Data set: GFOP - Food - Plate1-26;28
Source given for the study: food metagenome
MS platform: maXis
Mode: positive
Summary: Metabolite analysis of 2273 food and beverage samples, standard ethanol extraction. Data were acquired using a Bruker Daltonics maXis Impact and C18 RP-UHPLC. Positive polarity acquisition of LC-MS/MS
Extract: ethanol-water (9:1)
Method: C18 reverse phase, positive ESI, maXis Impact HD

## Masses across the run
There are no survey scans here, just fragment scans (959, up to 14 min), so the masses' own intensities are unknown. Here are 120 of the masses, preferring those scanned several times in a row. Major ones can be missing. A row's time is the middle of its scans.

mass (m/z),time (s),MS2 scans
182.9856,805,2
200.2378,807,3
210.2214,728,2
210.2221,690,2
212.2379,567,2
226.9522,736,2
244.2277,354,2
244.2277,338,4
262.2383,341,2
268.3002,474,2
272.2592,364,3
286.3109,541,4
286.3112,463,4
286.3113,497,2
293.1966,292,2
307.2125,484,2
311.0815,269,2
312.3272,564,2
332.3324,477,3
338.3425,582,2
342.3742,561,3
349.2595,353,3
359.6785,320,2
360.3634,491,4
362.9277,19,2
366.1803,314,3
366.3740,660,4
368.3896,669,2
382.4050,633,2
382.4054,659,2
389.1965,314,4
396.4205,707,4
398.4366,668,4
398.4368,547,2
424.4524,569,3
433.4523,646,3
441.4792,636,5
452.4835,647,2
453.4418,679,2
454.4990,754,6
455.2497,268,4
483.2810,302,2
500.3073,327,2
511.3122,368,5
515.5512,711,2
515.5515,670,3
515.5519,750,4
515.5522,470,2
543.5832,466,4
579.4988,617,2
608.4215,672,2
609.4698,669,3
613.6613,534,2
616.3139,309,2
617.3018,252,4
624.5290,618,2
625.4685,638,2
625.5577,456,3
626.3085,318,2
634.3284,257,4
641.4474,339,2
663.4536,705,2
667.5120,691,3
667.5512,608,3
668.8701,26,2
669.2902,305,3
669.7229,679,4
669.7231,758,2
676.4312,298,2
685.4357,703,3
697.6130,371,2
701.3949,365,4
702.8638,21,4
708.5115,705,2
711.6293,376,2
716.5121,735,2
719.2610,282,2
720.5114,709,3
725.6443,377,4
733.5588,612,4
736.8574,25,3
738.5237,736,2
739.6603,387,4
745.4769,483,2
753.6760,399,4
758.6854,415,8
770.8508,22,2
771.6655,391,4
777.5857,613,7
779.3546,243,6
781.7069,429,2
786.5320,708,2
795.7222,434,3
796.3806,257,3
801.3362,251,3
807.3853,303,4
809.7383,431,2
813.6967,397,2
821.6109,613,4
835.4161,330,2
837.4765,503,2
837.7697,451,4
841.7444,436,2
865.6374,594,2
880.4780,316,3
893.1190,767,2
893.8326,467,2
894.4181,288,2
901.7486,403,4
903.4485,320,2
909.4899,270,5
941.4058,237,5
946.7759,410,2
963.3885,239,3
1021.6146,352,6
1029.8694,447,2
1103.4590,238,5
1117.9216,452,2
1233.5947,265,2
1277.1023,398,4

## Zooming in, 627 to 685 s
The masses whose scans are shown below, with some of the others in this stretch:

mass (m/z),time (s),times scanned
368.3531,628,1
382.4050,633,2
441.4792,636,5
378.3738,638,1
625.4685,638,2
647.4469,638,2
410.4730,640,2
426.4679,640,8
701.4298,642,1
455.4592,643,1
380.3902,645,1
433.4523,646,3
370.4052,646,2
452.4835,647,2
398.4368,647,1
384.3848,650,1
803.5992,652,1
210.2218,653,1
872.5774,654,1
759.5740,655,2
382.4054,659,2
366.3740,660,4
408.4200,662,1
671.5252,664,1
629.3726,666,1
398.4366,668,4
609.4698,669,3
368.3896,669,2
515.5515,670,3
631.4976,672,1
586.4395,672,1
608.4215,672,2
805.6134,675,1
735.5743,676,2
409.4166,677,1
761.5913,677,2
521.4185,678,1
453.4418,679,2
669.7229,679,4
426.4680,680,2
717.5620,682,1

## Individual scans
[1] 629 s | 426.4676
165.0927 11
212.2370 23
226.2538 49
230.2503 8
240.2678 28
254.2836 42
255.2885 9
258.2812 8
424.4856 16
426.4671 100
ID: Ion formula C28H60NO+; adduct and structure open. A better scan would help confirm this. Confidence 0.96.
Peak assignments: 426.4671 C28H60NO+ (precursor); 254.2836 C17H36N+; 226.2538 C15H32N+; 212.2370 C14H30N+

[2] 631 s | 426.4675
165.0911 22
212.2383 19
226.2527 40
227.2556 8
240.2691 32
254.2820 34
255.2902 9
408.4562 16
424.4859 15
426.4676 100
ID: Ion formula C28H60NO+; adduct and structure open. A better scan would help confirm this.

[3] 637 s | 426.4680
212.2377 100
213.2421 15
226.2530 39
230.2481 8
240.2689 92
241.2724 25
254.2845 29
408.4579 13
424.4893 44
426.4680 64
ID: Ion formula C28H60NO+; adduct and structure open. Confidence 0.99.
Peak assignments: 426.4680 C28H60NO+ (precursor); 408.4579 C28H58N+ (H2O lost); 254.2845 C17H36N+; 240.2689 C16H34N+; 230.2481 C14H32NO+; 226.2530 C15H32N+; 212.2377 C14H30N+

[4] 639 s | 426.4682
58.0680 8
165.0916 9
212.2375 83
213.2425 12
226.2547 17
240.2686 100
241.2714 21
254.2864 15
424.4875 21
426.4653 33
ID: Ion formula C28H60NO+; adduct and structure open. Confidence 0.99.
Peak assignments: 426.4653 C28H60NO+ (precursor); 240.2686 C16H34N+; 212.2375 C14H30N+

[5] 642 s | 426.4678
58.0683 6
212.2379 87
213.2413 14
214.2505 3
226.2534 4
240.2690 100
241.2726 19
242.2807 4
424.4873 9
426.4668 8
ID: Ion formula C28H60NO+; adduct and structure open. Confidence 0.99.
Peak assignments: 426.4668 C28H60NO+ (precursor); 240.2690 C16H34N+; 212.2379 C14H30N+

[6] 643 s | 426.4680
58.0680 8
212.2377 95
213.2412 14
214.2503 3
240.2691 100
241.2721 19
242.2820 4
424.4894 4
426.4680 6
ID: Ion formula C28H60NO+; adduct and structure open. Confidence 0.99.
Peak assignments: 426.4680 C28H60NO+ (precursor); 240.2691 C16H34N+; 212.2377 C14H30N+

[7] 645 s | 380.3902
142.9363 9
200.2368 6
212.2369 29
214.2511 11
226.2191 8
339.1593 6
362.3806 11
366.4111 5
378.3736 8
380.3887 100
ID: Tentative composition C25H50NO+.

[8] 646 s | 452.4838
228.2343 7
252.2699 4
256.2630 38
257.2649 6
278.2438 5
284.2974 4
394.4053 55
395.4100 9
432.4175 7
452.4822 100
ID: Tentative formulas, best first: C30H62NO+, score 0.77. The first would be C30H61NO as [M+H]+. Under C30H62NO+: peaks explained: 394.4053 C26H52NO+, 256.2630 C16H34NO+, 252.2699 C17H34N+.

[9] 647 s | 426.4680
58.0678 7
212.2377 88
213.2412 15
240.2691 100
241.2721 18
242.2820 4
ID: Ion formula C28H60NO+; adduct and structure open. Confidence 0.99.
Peak assignments: 240.2691 C16H34N+; 212.2377 C14H30N+

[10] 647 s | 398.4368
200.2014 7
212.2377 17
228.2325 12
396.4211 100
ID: Ion formula C26H56NO+; adduct and structure open.

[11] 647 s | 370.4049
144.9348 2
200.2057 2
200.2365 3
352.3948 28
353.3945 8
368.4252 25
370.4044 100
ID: Likely formula C24H51NO ([M+H]+, ion C24H52NO+).

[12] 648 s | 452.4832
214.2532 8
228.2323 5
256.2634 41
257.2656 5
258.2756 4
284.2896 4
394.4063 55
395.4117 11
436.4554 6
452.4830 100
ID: Likely formula C30H61NO ([M+H]+, ion C30H62NO+). Confidence 0.75.
Possible structures for C30H61NO [M+H]+ (probability): N-tetradecylhexadecanamide, CCCCCCCCCCCCCCCC(=O)NCCCCCCCCCCCCCC: 0.14; N-hexadecyltetradecanamide, CCCCCCCCCCCCCCCCNC(=O)CCCCCCCCCCCCC: 0.04; other: 0.82
Peak assignments: 452.4830 C30H62NO+ (precursor); 394.4063 C26H52NO+ (C4H10 lost); 256.2634 C16H34NO+; 228.2323 C14H30NO+; 214.2532 C14H32N+

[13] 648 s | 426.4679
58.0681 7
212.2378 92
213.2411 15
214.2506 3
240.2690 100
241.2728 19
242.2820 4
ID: Ion formula C28H60NO+; adduct and structure open. Confidence 0.99.
Peak assignments: 240.2690 C16H34N+; 212.2378 C14H30N+

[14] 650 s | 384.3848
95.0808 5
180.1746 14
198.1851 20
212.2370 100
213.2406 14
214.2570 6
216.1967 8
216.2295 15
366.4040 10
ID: Ion formula C24H50NO2+; adduct and structure open. Confidence 0.95.
Possible structures for C24H49NO2 [M+H]+ (probability): dodecyl 12-aminododecanoate, CCCCCCCCCCCCOC(=O)CCCCCCCCCCCN: 0.12; [(3R)-1-aminotetradecan-3-yl] decanoate, CCCCCCCCCCCC(CCN)OC(=O)CCCCCCCCC: 0.06; methyl 11-(dodecylamino)undecanoate, CCCCCCCCCCCCNCCCCCCCCCCC(=O)OC: 0.05; other: 0.77
Peak assignments: 216.1967 C12H26NO2+; 212.2370 C14H30N+; 198.1851 C12H24NO+; 180.1746 C12H22N+

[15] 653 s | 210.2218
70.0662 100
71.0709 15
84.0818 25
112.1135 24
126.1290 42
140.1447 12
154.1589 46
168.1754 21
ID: Losses from the precursor: C3H6 to 168.1754, C4H8 to 154.1589. Small ions: 168.1754 C11H22N+, 154.1589 C10H20N+.

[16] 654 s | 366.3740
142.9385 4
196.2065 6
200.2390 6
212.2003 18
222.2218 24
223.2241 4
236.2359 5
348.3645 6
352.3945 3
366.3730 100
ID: Ion formula C24H48NO+; adduct and structure open. Confidence 0.99.
Peak assignments: 348.3645 C24H46N+ (H2O lost); 222.2218 C15H28N+; 196.2065 C13H26N+

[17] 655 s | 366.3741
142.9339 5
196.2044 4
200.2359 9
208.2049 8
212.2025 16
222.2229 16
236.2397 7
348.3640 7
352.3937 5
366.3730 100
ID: Ion formula C24H48NO+; adduct and structure open. A better scan would help confirm this.

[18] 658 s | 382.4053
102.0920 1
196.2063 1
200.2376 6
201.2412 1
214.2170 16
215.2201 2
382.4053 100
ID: Likely formula C25H51NO ([M+H]+, ion C25H52NO+). Confidence 0.86.
Possible structures for C25H51NO [M+H]+ (probability): N-dodecyl-N-methyldodecanamide, CCCCCCCCCCCCN(C)C(=O)CCCCCCCCCCC: 0.48; N-dodecyltridecanamide, CCCCCCCCCCCCNC(=O)CCCCCCCCCCCC: 0.09; N-dodecyl-11-methyldodecanamide, CCCCCCCCCCCCNC(=O)CCCCCCCCCC(C)C: 0.04; other: 0.39
Peak assignments: 382.4053 C25H52NO+ (precursor); 214.2170 C13H28NO+; 200.2376 C13H30N+; 196.2063 C13H26N+; 102.0920 C5H12NO+

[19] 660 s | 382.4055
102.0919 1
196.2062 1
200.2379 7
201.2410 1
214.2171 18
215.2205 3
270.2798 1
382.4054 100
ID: Likely formula C25H51NO ([M+H]+, ion C25H52NO+). Confidence 0.86.
Possible structures for C25H51NO [M+H]+ (probability): N-dodecyl-N-methyldodecanamide, CCCCCCCCCCCCN(C)C(=O)CCCCCCCCCCC: 0.48; N-dodecyltridecanamide, CCCCCCCCCCCCNC(=O)CCCCCCCCCCCC: 0.09; N-dodecyl-11-methyldodecanamide, CCCCCCCCCCCCNC(=O)CCCCCCCCCC(C)C: 0.04; other: 0.39
Peak assignments: 382.4054 C25H52NO+ (precursor); 214.2171 C13H28NO+; 200.2379 C13H30N+; 196.2062 C13H26N+; 102.0919 C5H12NO+

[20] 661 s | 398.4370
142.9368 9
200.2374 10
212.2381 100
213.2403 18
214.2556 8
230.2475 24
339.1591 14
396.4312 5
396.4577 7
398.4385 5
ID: Ion formula C26H56NO+; adduct and structure open. Confidence 1.00.
Peak assignments: 230.2475 C14H32NO+; 212.2381 C14H30N+; 200.2374 C13H30N+

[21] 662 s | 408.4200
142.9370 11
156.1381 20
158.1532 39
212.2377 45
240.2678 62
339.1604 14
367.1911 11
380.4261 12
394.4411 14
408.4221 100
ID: Tentative composition C27H54NO+.

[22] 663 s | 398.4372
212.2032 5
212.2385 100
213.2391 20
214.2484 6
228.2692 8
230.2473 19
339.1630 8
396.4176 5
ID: Ion formula C26H56NO+; adduct and structure open. Confidence 1.00.
Peak assignments: 230.2473 C14H32NO+; 228.2692 C15H34N+; 212.2385 C14H30N+

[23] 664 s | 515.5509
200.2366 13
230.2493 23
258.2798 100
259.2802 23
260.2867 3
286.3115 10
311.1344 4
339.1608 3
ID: Tentative composition C32H71N2O2+. Confidence 0.66.
Peak assignments: 286.3115 C18H40NO+; 258.2798 C16H36NO+; 230.2493 C14H32NO+

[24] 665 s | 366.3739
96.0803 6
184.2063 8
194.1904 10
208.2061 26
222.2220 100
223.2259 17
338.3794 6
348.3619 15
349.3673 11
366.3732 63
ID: Ion formula C24H48NO+; adduct and structure open. Confidence 0.94.
Peak assignments: 366.3732 C24H48NO+ (precursor); 348.3619 C24H46N+ (H2O lost); 338.3794 C23H48N+ (CO lost); 222.2220 C15H28N+; 208.2061 C14H26N+; 194.1904 C13H24N+; 184.2063 C12H26N+; 96.0803 C6H10N+

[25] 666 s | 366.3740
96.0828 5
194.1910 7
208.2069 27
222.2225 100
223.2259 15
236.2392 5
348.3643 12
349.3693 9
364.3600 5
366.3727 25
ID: Ion formula C24H48NO+; adduct and structure open. Confidence 0.94.
Peak assignments: 366.3727 C24H48NO+ (precursor); 348.3643 C24H46N+ (H2O lost); 222.2225 C15H28N+; 208.2069 C14H26N+; 194.1910 C13H24N+

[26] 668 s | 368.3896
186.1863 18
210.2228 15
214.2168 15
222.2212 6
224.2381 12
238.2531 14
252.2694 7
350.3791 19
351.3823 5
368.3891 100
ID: Likely formula C24H49NO ([M+H]+, ion C24H50NO+). Confidence 0.96.
Peak assignments: 368.3891 C24H50NO+ (precursor); 350.3791 C24H48N+ (H2O lost); 252.2694 C17H34N+; 238.2531 C16H32N+; 224.2381 C15H30N+; 214.2168 C13H28NO+; 210.2228 C14H28N+; 186.1863 C11H24NO+

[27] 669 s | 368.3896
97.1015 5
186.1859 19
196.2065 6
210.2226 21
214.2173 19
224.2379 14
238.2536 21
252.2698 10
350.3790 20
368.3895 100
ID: Likely formula C24H49NO ([M+H]+, ion C24H50NO+). Confidence 0.96.
Peak assignments: 368.3895 C24H50NO+ (precursor); 350.3790 C24H48N+ (H2O lost); 252.2698 C17H34N+; 238.2536 C16H32N+; 224.2379 C15H30N+; 214.2173 C13H28NO+; 210.2226 C14H28N+; 196.2065 C13H26N+; 186.1859 C11H24NO+; 97.1015 C7H13+

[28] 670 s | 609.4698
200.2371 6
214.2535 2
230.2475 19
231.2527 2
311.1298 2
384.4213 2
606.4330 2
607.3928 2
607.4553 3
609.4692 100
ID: Tentative formulas, best first: C31H65N2O9+, score 0.10.

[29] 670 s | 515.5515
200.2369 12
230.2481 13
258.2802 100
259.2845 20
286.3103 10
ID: Tentative composition C32H71N2O2+. Confidence 0.66.
Peak assignments: 286.3103 C18H40NO+; 258.2802 C16H36NO+; 230.2481 C14H32NO+; 200.2369 C13H30N+

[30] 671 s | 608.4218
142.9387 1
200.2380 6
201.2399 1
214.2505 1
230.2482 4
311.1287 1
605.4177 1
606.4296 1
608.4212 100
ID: Tentative composition C36H60NNaO3P+. Another ion of the same compound would help confirm this.

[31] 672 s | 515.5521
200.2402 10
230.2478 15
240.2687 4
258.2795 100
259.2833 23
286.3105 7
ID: Tentative composition C32H71N2O2+. Confidence 0.66.
Peak assignments: 286.3105 C18H40NO+; 258.2795 C16H36NO+; 230.2478 C14H32NO+

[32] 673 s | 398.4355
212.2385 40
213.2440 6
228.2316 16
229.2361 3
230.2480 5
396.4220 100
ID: Ion formula C26H56NO+; adduct and structure open.

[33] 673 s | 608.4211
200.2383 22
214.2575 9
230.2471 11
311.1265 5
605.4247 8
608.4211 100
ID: Tentative composition C36H60NNaO3P+. Another ion of the same compound would help confirm this.

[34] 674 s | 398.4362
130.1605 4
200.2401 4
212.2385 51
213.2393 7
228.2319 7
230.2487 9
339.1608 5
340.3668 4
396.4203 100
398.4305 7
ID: Ion formula C26H56NO+; adduct and structure open.

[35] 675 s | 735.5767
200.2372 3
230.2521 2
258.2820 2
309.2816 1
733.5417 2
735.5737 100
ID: Ion formula C42H80NaO8+; adduct and structure open. Another ion of the same compound would help confirm this.

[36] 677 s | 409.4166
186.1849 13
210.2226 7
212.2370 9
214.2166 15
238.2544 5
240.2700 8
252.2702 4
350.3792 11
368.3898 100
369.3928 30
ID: Tentative composition C26H53N2O+. Confidence 0.60.
Peak assignments: 368.3898 C24H50NO+ (C2H3N lost); 350.3792 C24H48N+ (C2H5NO lost); 252.2702 C17H34N+; 240.2700 C16H34N+; 238.2544 C16H32N+; 214.2166 C13H28NO+; 212.2370 C14H30N+; 210.2226 C14H28N+; 186.1849 C11H24NO+

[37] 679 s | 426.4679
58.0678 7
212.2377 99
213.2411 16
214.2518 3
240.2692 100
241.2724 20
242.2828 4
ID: Ion formula C28H60NO+; adduct and structure open. Confidence 0.99.
Peak assignments: 240.2692 C16H34N+; 212.2377 C14H30N+

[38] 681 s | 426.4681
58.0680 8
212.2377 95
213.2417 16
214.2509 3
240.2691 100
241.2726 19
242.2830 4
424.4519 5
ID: Ion formula C28H60NO+; adduct and structure open. Confidence 0.99.
Peak assignments: 240.2691 C16H34N+; 212.2377 C14H30N+

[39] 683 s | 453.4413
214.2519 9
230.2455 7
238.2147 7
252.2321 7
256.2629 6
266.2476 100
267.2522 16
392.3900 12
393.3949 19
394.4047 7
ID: Tentative formulas, best first: C28H57N2O2+, score 0.30.

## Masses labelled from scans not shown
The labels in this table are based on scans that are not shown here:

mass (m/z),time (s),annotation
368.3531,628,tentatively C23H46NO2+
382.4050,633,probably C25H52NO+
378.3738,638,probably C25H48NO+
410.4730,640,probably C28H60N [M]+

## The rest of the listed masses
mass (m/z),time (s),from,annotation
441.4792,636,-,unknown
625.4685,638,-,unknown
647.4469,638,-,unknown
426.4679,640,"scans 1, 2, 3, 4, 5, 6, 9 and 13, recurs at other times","probably C28H60NO+ (perhaps background, or a peak's tail)"
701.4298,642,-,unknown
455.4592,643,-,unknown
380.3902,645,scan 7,tentatively C25H50NO+
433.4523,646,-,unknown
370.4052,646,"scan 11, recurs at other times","probably C24H51NO [M+H]+ (perhaps background, or a peak's tail)"
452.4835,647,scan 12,probably C30H61NO [M+H]+
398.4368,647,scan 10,probably C26H56NO+
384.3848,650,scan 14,C24H50NO2+
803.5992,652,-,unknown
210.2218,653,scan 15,unknown
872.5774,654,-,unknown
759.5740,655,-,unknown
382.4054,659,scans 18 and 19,probably C25H51NO [M+H]+
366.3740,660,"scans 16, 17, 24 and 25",C24H48NO+
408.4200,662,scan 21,tentatively C27H54NO+
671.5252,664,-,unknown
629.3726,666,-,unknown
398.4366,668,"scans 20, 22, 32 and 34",C26H56NO+
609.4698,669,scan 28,unknown
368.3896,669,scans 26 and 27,probably C24H49NO [M+H]+
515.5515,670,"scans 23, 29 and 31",tentatively C32H71N2O2+
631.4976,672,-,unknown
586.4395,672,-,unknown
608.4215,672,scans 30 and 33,tentatively C36H60NNaO3P+
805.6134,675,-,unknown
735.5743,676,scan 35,probably C42H80NaO8+
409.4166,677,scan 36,tentatively C26H53N2O+
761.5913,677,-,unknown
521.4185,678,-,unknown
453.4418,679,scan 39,unknown
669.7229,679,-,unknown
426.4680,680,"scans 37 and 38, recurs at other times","C28H60NO+ (perhaps background, or a peak's tail)"
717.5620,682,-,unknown